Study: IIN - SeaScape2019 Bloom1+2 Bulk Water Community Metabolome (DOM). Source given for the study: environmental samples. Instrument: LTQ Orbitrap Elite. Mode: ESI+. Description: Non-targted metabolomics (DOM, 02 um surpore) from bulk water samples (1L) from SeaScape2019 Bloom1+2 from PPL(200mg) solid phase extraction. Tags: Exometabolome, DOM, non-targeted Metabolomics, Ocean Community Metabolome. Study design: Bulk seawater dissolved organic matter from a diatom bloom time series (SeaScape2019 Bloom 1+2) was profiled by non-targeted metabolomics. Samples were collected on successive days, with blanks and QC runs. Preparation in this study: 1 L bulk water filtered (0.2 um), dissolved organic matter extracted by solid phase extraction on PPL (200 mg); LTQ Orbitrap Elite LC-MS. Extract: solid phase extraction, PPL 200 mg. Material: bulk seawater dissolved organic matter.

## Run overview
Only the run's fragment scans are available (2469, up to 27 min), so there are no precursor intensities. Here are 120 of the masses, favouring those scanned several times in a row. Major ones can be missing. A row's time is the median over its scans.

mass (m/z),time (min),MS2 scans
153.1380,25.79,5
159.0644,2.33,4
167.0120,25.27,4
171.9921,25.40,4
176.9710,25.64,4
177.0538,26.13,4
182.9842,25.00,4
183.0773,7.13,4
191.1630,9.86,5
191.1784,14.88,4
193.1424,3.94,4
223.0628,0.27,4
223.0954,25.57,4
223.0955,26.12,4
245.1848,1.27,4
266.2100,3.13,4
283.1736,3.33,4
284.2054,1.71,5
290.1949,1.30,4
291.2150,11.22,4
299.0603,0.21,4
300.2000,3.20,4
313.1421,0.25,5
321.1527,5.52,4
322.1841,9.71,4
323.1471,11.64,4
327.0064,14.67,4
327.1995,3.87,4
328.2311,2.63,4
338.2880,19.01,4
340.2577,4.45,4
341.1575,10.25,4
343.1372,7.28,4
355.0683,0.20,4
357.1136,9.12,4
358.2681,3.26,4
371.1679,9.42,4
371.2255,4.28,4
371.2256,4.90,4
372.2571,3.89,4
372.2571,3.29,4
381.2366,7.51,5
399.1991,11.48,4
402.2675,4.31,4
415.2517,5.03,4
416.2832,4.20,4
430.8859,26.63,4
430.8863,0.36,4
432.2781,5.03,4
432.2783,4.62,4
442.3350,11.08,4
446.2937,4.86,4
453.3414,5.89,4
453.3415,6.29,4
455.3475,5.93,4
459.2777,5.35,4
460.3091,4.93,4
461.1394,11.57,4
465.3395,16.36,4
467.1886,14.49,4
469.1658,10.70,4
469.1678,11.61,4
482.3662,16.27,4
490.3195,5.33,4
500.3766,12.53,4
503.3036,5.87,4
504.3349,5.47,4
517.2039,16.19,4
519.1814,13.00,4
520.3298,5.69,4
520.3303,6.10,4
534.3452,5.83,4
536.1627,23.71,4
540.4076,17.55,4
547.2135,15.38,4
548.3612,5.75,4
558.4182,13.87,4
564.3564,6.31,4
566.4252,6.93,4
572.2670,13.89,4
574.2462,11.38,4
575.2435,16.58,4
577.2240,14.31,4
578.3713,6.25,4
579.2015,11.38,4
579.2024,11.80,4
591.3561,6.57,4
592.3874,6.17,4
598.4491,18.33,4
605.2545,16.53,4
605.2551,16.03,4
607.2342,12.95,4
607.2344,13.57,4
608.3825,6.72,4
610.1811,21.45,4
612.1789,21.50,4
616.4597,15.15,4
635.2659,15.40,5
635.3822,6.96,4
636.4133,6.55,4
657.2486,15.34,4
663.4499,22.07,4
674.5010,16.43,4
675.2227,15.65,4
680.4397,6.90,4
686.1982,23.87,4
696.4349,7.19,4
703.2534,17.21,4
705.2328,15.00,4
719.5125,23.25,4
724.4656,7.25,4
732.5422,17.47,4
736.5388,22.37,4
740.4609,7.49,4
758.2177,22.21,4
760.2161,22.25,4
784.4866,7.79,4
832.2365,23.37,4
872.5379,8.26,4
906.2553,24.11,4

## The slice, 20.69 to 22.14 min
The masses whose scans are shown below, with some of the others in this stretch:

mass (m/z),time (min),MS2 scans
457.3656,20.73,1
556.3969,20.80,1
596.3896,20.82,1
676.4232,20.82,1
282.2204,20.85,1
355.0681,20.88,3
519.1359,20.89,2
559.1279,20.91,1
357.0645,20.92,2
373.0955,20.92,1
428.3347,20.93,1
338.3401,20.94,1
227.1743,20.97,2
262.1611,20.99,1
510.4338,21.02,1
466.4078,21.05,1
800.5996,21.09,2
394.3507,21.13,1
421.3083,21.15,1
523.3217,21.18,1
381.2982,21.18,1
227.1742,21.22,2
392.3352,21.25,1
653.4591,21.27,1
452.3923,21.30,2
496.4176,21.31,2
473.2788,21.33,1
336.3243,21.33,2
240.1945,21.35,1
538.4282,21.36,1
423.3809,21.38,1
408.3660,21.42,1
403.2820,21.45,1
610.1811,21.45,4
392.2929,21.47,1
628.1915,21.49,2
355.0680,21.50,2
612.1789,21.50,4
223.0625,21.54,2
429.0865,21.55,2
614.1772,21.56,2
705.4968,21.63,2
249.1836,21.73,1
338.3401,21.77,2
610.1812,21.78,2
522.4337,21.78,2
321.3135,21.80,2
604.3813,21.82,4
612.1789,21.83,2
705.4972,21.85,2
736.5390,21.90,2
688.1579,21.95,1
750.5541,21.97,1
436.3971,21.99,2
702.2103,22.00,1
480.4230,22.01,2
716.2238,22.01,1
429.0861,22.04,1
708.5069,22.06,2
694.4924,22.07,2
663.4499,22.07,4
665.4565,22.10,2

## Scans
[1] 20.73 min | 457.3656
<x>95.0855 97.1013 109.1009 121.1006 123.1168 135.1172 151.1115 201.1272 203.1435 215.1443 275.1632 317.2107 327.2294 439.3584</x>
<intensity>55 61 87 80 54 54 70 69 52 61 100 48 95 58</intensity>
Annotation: Composition C30H49O3+; not identified further. Confidence 1.00.
Peak assignments: 327.2294 = C22H31O2+; 317.2107 = C20H29O3+; 275.1632 = C17H23O3+; 201.1272 = C14H17O+; 151.1115 = C10H15O+; 135.1172 = C10H15+; 123.1168 = C9H15+; 121.1006 = C9H13+; 109.1009 = C8H13+; 97.1013 = C7H13+; 95.0855 = C7H11+

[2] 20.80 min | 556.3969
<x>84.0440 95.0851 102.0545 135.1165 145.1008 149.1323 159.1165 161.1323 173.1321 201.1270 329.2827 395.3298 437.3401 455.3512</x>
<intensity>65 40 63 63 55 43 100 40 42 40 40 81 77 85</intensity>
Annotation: Composition C34H54NO5+; not identified further. Confidence 0.99.
Peak assignments: 455.3512 = C30H47O3+; 437.3401 = C30H45O2+; 395.3298 = C28H43O+; 329.2827 = C23H37O+; 201.1270 = C14H17O+; 173.1321 = C13H17+; 161.1323 = C12H17+; 159.1165 = C12H15+; 149.1323 = C11H17+; 145.1008 = C11H13+; 135.1165 = C10H15+; 102.0545 = C4H8NO2+; 95.0851 = C7H11+; 84.0440 = C4H6NO+

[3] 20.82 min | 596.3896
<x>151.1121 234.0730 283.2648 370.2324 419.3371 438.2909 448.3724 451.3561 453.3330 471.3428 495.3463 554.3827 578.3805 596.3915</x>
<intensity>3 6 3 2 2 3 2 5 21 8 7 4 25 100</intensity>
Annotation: Neutral losses: H2O to 578.3805. No formula scored well. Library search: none.

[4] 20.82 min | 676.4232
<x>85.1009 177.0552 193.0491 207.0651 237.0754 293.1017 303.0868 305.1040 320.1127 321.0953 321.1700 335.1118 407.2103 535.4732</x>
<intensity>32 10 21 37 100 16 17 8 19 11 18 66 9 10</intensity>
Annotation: Low-mass fragments fit 85.1009 C6H13+. No formula scored well. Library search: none.

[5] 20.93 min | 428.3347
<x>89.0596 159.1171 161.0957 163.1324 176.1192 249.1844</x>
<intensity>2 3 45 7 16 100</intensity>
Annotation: Low-mass fragments fit 163.1324 C8H19O3+. Candidate ion formulas, none certain: C24H46NO5+, score 0.44. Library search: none.

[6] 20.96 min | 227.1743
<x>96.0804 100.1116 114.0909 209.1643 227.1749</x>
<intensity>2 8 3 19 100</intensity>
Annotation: Likely formula C12H22N2O2 ([M+H]+, ion C12H23N2O2+). Confidence 0.93.
Possible structures for C12H22N2O2 [M+H]+ (probability): 1,8-diazacyclotetradeca-7,14-diene-7,14-diol, OC1=NCCCCCC(O)=NCCCCC1: 41%; 1,8-diazacyclotetradecane-2,7-dione, O=C1CCCCC(=O)NCCCCCCN1: 11%; 6-(3,4,5,6-tetrahydro-2H-azepin-7-ylamino)hexanoic acid, O=C(O)CCCCCNC1=NCCCCC1: 6%; not listed: 42%
Peak assignments: 227.1749 = precursor; 209.1643 = C12H21N2O+ loss of H2O; 114.0909 = C6H12NO+; 100.1116 = C6H14N+; 96.0804 = C6H10N+

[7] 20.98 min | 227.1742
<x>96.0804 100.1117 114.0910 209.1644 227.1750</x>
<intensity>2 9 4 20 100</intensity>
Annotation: Likely formula C12H22N2O2 ([M+H]+, ion C12H23N2O2+). Confidence 0.93.
Possible structures for C12H22N2O2 [M+H]+ (probability): 1,8-diazacyclotetradeca-7,14-diene-7,14-diol, OC1=NCCCCCC(O)=NCCCCC1: 41%; 1,8-diazacyclotetradecane-2,7-dione, O=C1CCCCC(=O)NCCCCCCN1: 11%; 6-(3,4,5,6-tetrahydro-2H-azepin-7-ylamino)hexanoic acid, O=C(O)CCCCCNC1=NCCCCC1: 6%; not listed: 42%
Peak assignments: 227.1750 = precursor; 209.1644 = C12H21N2O+ loss of H2O; 114.0910 = C6H12NO+; 100.1117 = C6H14N+; 96.0804 = C6H10N+

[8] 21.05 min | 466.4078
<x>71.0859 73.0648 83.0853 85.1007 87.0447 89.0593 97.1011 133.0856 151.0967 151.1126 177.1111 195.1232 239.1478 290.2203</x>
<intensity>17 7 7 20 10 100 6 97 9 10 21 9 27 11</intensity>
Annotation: Likely formula C25H52O6 ([M+NH4]+, ion C25H56NO6+). Confidence 0.94. Class: Organooxygen compounds.
Possible structures for C25H52O6 [M+NH4]+ (probability): CCCCCCCCCCCCCCCOCCOCCOCCOCCOCCO: 53%; not listed: 47%
Peak assignments: 239.1478 = C10H23O6+; 151.0967 = C6H15O4+; 97.1011 = C7H13+; 87.0447 = C4H7O2+; 85.1007 = C6H13+; 83.0853 = C6H11+; 73.0648 = C4H9O+; 71.0859 = C5H11+

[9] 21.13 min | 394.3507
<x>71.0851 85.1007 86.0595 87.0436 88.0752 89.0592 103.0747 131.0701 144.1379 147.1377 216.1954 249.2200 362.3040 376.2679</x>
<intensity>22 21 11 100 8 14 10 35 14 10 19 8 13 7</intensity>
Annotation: Ion formula probably C21H48NO5+. Confidence 0.60.
Possible structures for C21H44O5 [M+NH4]+ (probability): 2-[2-[2-(2-tridecoxyethoxy)ethoxy]ethoxy]ethanol, CCCCCCCCCCCCCOCCOCCOCCOCCO: 38%; 2-[2-[2-[2-(11-methyldodecoxy)ethoxy]ethoxy]ethoxy]ethanol, CC(C)CCCCCCCCCCOCCOCCOCCOCCO: 7%; not listed: 55%
Peak assignments: 216.1954 = C12H26NO2+; 147.1377 = C8H19O2+; 131.0701 = C6H11O3+; 103.0747 = C5H11O2+; 87.0436 = C4H7O2+; 85.1007 = C6H13+; 71.0851 = C5H11+

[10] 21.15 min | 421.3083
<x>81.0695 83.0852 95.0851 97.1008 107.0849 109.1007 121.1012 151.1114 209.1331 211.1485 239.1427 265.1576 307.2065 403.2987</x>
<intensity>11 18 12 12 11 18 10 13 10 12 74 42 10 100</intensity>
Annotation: Composition C29H41O2+; not identified further. Confidence 0.99.
Peak assignments: 403.2987 = C29H39O+ loss of H2O; 265.1576 = C19H21O+; 239.1427 = C17H19O+; 151.1114 = C10H15O+; 121.1012 = C9H13+; 109.1007 = C8H13+; 107.0849 = C8H11+; 97.1008 = C7H13+; 95.0851 = C7H11+; 83.0852 = C6H11+; 81.0695 = C6H9+

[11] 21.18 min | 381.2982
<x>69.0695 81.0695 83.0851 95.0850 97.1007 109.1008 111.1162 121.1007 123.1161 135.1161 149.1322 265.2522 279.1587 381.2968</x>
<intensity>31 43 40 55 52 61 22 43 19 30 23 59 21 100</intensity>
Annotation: Composition C23H41O4+; not identified further. Confidence 1.00. Class: Glycerolipids.
Peak assignments: 381.2968 = precursor; 265.2522 = C18H33O+; 149.1322 = C11H17+; 135.1161 = C10H15+; 123.1161 = C9H15+; 121.1007 = C9H13+; 111.1162 = C8H15+; 109.1008 = C8H13+; 97.1007 = C7H13+; 95.0850 = C7H11+; 83.0851 = C6H11+; 81.0695 = C6H9+; 69.0695 = C5H9+

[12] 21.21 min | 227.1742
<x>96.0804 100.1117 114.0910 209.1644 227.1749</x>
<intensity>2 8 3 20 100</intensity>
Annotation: Likely formula C12H22N2O2 ([M+H]+, ion C12H23N2O2+). Confidence 0.93.
Possible structures for C12H22N2O2 [M+H]+ (probability): 1,8-diazacyclotetradeca-7,14-diene-7,14-diol, OC1=NCCCCCC(O)=NCCCCC1: 41%; 1,8-diazacyclotetradecane-2,7-dione, O=C1CCCCC(=O)NCCCCCCN1: 11%; 6-(3,4,5,6-tetrahydro-2H-azepin-7-ylamino)hexanoic acid, O=C(O)CCCCCNC1=NCCCCC1: 6%; not listed: 42%
Peak assignments: 227.1749 = precursor; 209.1644 = C12H21N2O+ loss of H2O; 114.0910 = C6H12NO+; 100.1117 = C6H14N+; 96.0804 = C6H10N+

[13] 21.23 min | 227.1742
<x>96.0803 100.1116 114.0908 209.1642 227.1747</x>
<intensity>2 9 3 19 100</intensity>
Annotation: Likely formula C12H22N2O2 ([M+H]+, ion C12H23N2O2+). Confidence 0.93.
Possible structures for C12H22N2O2 [M+H]+ (probability): 1,8-diazacyclotetradeca-7,14-diene-7,14-diol, OC1=NCCCCCC(O)=NCCCCC1: 41%; 1,8-diazacyclotetradecane-2,7-dione, O=C1CCCCC(=O)NCCCCCCN1: 11%; 6-(3,4,5,6-tetrahydro-2H-azepin-7-ylamino)hexanoic acid, O=C(O)CCCCCNC1=NCCCCC1: 6%; not listed: 42%
Peak assignments: 227.1747 = precursor; 209.1642 = C12H21N2O+ loss of H2O; 114.0908 = C6H12NO+; 100.1116 = C6H14N+; 96.0803 = C6H10N+

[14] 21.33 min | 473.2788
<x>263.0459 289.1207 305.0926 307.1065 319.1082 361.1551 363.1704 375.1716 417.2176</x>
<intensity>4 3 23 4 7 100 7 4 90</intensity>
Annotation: Likely formula C28H41O4P ([M+H]+, ion C28H42O4P+). Confidence 0.92. Class: Organic phosphoric acids and derivatives.
Possible structures for C28H41O4P [M+H]+ (probability): CC(C)(C)c1cc2c(c(C(C)(C)C)c1)OP(=O)(O)Oc1c-2cc(C(C)(C)C)cc1C(C)(C)C: 49%; CCCc1cc2c(c(C(C)(C)C)c1)OP(=O)(O)Oc1c(cc(CCC)cc1C(C)(C)C)CC2: 3%; not listed: 48%
Peak assignments: 417.2176 = C24H34O4P+ loss of C4H8; 363.1704 = C20H28O4P+; 361.1551 = C20H26O4P+; 319.1082 = C17H20O4P+; 305.0926 = C16H18O4P+

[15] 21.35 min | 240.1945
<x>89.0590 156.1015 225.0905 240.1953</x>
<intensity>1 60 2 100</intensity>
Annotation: Likely formula C14H25NO2 ([M+H]+, ion C14H26NO2+). Confidence 0.72.
Peak assignments: 240.1953 = precursor; 156.1015 = C8H14NO2+ loss of C6H12

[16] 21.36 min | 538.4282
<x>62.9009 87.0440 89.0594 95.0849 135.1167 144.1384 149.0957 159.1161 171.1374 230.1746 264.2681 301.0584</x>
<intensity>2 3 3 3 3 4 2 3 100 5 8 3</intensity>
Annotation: Candidate ion formulas, none certain: C28H60NO8+, score 0.65. If C28H60NO8+: assigned product ions: 264.2681 C18H34N+, 230.1746 C12H24NO3+, 171.1374 C10H19O2+. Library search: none.

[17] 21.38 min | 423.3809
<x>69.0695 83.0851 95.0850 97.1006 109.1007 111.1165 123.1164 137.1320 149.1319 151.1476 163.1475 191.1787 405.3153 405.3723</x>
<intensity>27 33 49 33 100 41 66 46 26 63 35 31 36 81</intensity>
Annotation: Composition C27H51O3+; not identified further. Confidence 0.93.
Peak assignments: 405.3723 = C27H49O2+ loss of H2O; 191.1787 = C14H23+; 163.1475 = C12H19+; 151.1476 = C11H19+; 149.1319 = C11H17+; 137.1320 = C10H17+; 123.1164 = C9H15+; 111.1165 = C8H15+; 109.1007 = C8H13+; 97.1006 = C7H13+; 95.0850 = C7H11+; 83.0851 = C6H11+; 69.0695 = C5H9+

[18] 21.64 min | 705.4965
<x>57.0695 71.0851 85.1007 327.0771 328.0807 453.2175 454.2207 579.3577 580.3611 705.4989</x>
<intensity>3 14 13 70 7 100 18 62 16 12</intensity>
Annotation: Ion formula probably C45H70O4P+. Confidence 0.67.
Possible structures for C45H69O4P [M+H]+ (probability): tris(2-nonylphenyl) phosphate, CCCCCCCCCc1ccccc1OP(=O)(Oc1ccccc1CCCCCCCCC)Oc1ccccc1CCCCCCCCC: 9%; tris[2-(7-methyloctyl)phenyl] phosphate, CC(C)CCCCCCc1ccccc1OP(=O)(Oc1ccccc1CCCCCCC(C)C)Oc1ccccc1CCCCCCC(C)C: 7%; tris(4-nonylphenyl) phosphate, CCCCCCCCCc1ccc(OP(=O)(Oc2ccc(CCCCCCCCC)cc2)Oc2ccc(CCCCCCCCC)cc2)cc1: 7%; CCCCCCC(C)(C)c1ccc(OP(=O)(Oc2ccc(C(C)(C)CCCCCC)cc2)Oc2ccc(C(C)(C)CCCCCC)cc2)cc1 (in silico): 4%; not listed: 73%
Peak assignments: 705.4989 = precursor; 579.3577 = C36H52O4P+; 453.2175 = C27H34O4P+; 327.0771 = C18H16O4P+; 85.1007 = C6H13+; 71.0851 = C5H11+

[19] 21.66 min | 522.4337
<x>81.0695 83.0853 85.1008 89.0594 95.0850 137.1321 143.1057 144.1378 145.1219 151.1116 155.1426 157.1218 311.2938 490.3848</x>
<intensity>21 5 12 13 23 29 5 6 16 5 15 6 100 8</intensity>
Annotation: Low-mass fragments fit 157.1218 C9H17O2+, 155.1426 C10H19O+, 151.1116 C10H15O+, 145.1219 C8H17O2+, 144.1378 C8H18NO+, 137.1321 C10H17+, 95.0850 C7H11+, 89.0594 C4H9O2+, 85.1008 C6H13+, 83.0853 C6H11+, 81.0695 C6H9+. Candidate ion formulas, none certain: C28H60NO7+, score 0.37. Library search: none.

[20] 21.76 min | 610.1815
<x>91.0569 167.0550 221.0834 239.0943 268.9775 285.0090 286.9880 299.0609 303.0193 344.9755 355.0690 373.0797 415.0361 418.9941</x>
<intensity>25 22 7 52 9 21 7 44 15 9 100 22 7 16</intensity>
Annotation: Reads as siloxane background ion. Confidence 0.95.

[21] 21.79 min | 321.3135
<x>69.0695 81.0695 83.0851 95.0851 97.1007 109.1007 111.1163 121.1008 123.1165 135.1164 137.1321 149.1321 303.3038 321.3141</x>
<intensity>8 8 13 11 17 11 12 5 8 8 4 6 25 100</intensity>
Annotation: Composition C22H41O+; not identified further. Confidence 1.00. Class: Fatty Acyls.
Peak assignments: 321.3141 = precursor; 303.3038 = C22H39+ loss of H2O; 149.1321 = C11H17+; 137.1321 = C10H17+; 135.1164 = C10H15+; 123.1165 = C9H15+; 121.1008 = C9H13+; 111.1163 = C8H15+; 109.1007 = C8H13+; 97.1007 = C7H13+; 95.0851 = C7H11+; 83.0851 = C6H11+; 81.0695 = C6H9+; 69.0695 = C5H9+

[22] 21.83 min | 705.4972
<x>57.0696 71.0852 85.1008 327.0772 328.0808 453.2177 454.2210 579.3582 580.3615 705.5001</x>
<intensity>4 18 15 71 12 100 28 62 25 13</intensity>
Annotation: Likely formula C45H69O4P ([M+H]+, ion C45H70O4P+). Confidence 0.72.
Possible structures for C45H69O4P [M+H]+ (probability): tris(4-nonylphenyl) phosphate, CCCCCCCCCc1ccc(OP(=O)(Oc2ccc(CCCCCCCCC)cc2)Oc2ccc(CCCCCCCCC)cc2)cc1: 9%; tris(2-nonylphenyl) phosphate, CCCCCCCCCc1ccccc1OP(=O)(Oc1ccccc1CCCCCCCCC)Oc1ccccc1CCCCCCCCC: 8%; tris[2-(7-methyloctyl)phenyl] phosphate, CC(C)CCCCCCc1ccccc1OP(=O)(Oc1ccccc1CCCCCCC(C)C)Oc1ccccc1CCCCCCC(C)C: 4%; not listed: 79%
Peak assignments: 705.5001 = precursor; 579.3582 = C36H52O4P+; 453.2177 = C27H34O4P+; 327.0772 = C18H16O4P+; 85.1008 = C6H13+; 71.0852 = C5H11+

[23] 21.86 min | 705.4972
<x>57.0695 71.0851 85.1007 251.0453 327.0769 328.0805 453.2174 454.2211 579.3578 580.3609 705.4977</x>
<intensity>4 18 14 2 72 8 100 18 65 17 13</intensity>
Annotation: Likely formula C45H69O4P ([M+H]+, ion C45H70O4P+). Confidence 0.72. Class: Organic phosphoric acids and derivatives.
Possible structures for C45H69O4P [M+H]+ (probability): tris(4-nonylphenyl) phosphate, CCCCCCCCCc1ccc(OP(=O)(Oc2ccc(CCCCCCCCC)cc2)Oc2ccc(CCCCCCCCC)cc2)cc1: 9%; tris(2-nonylphenyl) phosphate, CCCCCCCCCc1ccccc1OP(=O)(Oc1ccccc1CCCCCCCCC)Oc1ccccc1CCCCCCCCC: 8%; tris[2-(7-methyloctyl)phenyl] phosphate, CC(C)CCCCCCc1ccccc1OP(=O)(Oc1ccccc1CCCCCCC(C)C)Oc1ccccc1CCCCCCC(C)C: 4%; not listed: 79%
Peak assignments: 705.4977 = precursor; 579.3578 = C36H52O4P+; 453.2174 = C27H34O4P+; 327.0769 = C18H16O4P+; 85.1007 = C6H13+; 71.0851 = C5H11+; 57.0695 = C4H9+

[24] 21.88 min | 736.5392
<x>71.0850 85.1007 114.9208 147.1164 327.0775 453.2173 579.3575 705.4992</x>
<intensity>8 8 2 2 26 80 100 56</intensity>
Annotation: Neutral losses: CH5N to 705.4992. Low-mass fragments fit 85.1007 C6H13+, 71.0850 C5H11+. Candidate ion formulas, none certain: C46H75NO4P+, score 0.14. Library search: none.

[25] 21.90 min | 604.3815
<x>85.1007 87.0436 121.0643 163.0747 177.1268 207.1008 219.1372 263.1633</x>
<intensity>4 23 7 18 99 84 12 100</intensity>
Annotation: Likely Cc1cc(CCC(=O)OCCOCCOCCOC(=O)CCc2cc(C)c(O)c(C(C)(C)C)c2)cc(C(C)(C)C)c1O (C34H50O8, [M+NH4]+). Confidence 0.84. Class: Benzene and substituted derivatives.
Possible structures for C34H50O8 [M+NH4]+ (probability): Cc1cc(CCC(=O)OCCOCCOCCOC(=O)CCc2cc(C)c(O)c(C(C)(C)C)c2)cc(C(C)(C)C)c1O: 84%; not listed: 16%
Peak assignments: 263.1633 = C16H23O3+ from *CCOC(=O)CCc1cc(C)c(O)c(C(C)(C)C)c1; 219.1372 = C14H19O2+ from *C(=O)CCc1cc(C)c(O)c(C(C)(C)C)c1; 207.1008 = C12H15O3+; 177.1268 = C12H17O+ from *Cc1cc(C)c(O)c(C(C)(C)C)c1; 163.0747 = C10H11O2+; 121.0643 = C8H9O+; 87.0436 = C4H7O2+; 85.1007 = C6H13+

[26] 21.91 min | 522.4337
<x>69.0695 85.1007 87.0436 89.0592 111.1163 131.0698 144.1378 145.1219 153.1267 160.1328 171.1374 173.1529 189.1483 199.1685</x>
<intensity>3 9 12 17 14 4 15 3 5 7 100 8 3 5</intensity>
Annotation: Ion formula probably C28H60NO7+. Confidence 0.63.
Possible structures for C28H56O7 [M+NH4]+ (probability): CCCCCCCCCCOCCOCCOCCOCCOCCOC(=O)CCCCCCC: 9%; CCCCCCCCCCOCCOCCOCCOCCOCCOC(=O)C(CC)CCCC: 4%; not listed: 87%
Peak assignments: 199.1685 = C12H23O2+; 173.1529 = C10H21O2+; 171.1374 = C10H19O2+; 160.1328 = C8H18NO2+; 153.1267 = C10H17O+; 144.1378 = C8H18NO+; 111.1163 = C8H15+; 87.0436 = C4H7O2+; 85.1007 = C6H13+

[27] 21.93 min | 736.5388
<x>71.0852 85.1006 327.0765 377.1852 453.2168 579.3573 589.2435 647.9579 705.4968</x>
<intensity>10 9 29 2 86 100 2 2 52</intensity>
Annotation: Neutral losses: CH5N to 705.4968. Low-mass fragments fit 85.1006 C6H13+, 71.0852 C5H11+. Candidate ion formulas, none certain: C46H75NO4P+, score 0.16. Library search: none.

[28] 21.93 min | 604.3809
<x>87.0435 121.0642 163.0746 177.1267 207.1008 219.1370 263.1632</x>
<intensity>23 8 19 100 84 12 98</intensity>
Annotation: Likely Cc1cc(CCC(=O)OCCOCCOCCOC(=O)CCc2cc(C)c(O)c(C(C)(C)C)c2)cc(C(C)(C)C)c1O (C34H50O8, [M+NH4]+). Confidence 0.84. Class: Benzene and substituted derivatives.
Possible structures for C34H50O8 [M+NH4]+ (probability): Cc1cc(CCC(=O)OCCOCCOCCOC(=O)CCc2cc(C)c(O)c(C(C)(C)C)c2)cc(C(C)(C)C)c1O: 84%; not listed: 16%
Peak assignments: 263.1632 = C16H23O3+ from *CCOC(=O)CCc1cc(C)c(O)c(C(C)(C)C)c1; 219.1370 = C14H19O2+ from *C(=O)CCc1cc(C)c(O)c(C(C)(C)C)c1; 207.1008 = C12H15O3+; 177.1267 = C12H17O+ from *Cc1cc(C)c(O)c(C(C)(C)C)c1; 163.0746 = C10H11O2+; 121.0642 = C8H9O+; 87.0435 = C4H7O2+

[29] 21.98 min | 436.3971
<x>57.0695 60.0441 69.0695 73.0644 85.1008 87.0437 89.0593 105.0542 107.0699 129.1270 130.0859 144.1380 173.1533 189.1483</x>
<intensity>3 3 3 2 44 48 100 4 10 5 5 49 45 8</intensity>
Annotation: Ion formula probably C24H54NO5+. The call may need more than this one scan. Confidence 0.57.
Peak assignments: 189.1483 = C10H21O3+; 173.1533 = C10H21O2+; 129.1270 = C8H17O+; 107.0699 = C4H11O3+; 87.0437 = C4H7O2+; 85.1008 = C6H13+

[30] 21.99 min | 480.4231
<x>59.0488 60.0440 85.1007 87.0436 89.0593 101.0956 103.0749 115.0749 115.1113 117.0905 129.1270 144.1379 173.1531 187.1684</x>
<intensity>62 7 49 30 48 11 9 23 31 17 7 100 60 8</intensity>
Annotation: Ion formula probably C26H58NO6+. The call may need more than this one scan. Confidence 0.66.
Peak assignments: 187.1684 = C11H23O2+; 173.1531 = C10H21O2+; 129.1270 = C8H17O+; 117.0905 = C6H13O2+; 115.1113 = C7H15O+; 115.0749 = C6H11O2+; 103.0749 = C5H11O2+; 101.0956 = C6H13O+; 87.0436 = C4H7O2+; 85.1007 = C6H13+; 59.0488 = C3H7O+

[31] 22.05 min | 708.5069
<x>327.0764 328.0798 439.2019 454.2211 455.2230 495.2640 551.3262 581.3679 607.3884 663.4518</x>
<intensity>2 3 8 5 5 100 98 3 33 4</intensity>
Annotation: Candidate ion formulas, none certain: C46H66N3O3+, score 0.14. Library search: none.

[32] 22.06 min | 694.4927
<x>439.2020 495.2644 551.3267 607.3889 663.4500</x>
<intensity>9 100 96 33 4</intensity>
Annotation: Candidate ion formulas, none certain: C43H69NO4P+, score 0.14. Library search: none.

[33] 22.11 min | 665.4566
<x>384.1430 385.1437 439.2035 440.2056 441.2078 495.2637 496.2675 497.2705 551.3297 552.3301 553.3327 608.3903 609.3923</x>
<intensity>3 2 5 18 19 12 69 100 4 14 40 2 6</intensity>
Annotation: Ion formula probably C42H64O4P+. What was isolated is the M+2 isotope of that ion.

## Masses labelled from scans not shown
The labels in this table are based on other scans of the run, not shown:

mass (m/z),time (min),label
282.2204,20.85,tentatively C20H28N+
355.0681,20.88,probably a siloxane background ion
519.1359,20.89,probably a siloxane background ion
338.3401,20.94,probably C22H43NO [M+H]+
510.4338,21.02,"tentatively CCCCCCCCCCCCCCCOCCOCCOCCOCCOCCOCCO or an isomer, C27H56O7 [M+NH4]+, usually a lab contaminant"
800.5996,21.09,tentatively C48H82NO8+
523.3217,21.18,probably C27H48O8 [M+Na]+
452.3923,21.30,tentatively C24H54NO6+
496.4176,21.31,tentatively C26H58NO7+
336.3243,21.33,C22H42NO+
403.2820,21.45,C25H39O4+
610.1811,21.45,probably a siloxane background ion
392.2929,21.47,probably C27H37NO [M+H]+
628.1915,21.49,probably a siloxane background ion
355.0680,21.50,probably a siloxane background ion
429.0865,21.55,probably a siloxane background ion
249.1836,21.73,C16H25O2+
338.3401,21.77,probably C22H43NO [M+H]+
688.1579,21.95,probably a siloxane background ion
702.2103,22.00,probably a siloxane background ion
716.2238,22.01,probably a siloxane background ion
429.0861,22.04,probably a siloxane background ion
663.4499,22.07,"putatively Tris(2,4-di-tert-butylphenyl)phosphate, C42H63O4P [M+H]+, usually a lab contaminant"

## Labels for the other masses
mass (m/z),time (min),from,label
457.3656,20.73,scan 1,C30H49O3+
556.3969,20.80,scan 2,C34H54NO5+
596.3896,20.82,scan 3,unknown
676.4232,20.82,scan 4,unknown
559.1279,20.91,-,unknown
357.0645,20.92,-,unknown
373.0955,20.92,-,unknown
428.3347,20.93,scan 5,unknown
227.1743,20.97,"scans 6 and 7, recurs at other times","probably C12H22N2O2 [M+H]+ (perhaps background, or a peak's tail)"
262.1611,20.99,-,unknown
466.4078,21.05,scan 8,probably C25H52O6 [M+NH4]+
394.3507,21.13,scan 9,tentatively C21H48NO5+
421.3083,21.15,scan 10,C29H41O2+
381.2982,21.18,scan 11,C23H41O4+
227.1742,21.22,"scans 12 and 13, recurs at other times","probably C12H22N2O2 [M+H]+ (perhaps background, or a peak's tail)"
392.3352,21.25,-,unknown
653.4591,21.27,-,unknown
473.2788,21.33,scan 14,probably C28H41O4P [M+H]+
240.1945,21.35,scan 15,probably C14H25NO2 [M+H]+
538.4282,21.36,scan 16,unknown
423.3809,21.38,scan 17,C27H51O3+
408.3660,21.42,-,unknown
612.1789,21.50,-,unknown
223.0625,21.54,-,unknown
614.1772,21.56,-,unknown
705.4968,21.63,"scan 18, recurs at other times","tentatively C45H70O4P+ (perhaps background, or a peak's tail)"
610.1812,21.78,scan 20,probably a siloxane background ion
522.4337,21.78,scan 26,tentatively C28H60NO7+
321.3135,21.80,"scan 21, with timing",probably [M+H-NH3]+ of the molecule that gives 338.3401 (C22H43NO)
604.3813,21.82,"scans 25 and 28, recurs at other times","likely Cc1cc(CCC(=O)OCCOCCOCCOC(=O)CCc2cc(C)c(O)c(C(C)(C)C)c2)cc(C(C)(C)C)c1O, C34H50O8 [M+NH4]+, usually a lab contaminant (perhaps background, or a peak's tail)"
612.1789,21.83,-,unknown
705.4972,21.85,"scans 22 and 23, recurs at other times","probably C45H69O4P [M+H]+ (perhaps background, or a peak's tail)"
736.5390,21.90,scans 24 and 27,unknown
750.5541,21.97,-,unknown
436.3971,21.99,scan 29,tentatively C24H54NO5+
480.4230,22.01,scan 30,tentatively C26H58NO6+
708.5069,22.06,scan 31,unknown
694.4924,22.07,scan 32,unknown
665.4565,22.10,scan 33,perhaps an isotope peak of C42H64O4P+

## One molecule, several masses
- At 21.77 min, 2 masses probably come from one molecule, C22H43NO: 338.3401 [M+H]+ and 321.3135 [M+H-NH3]+.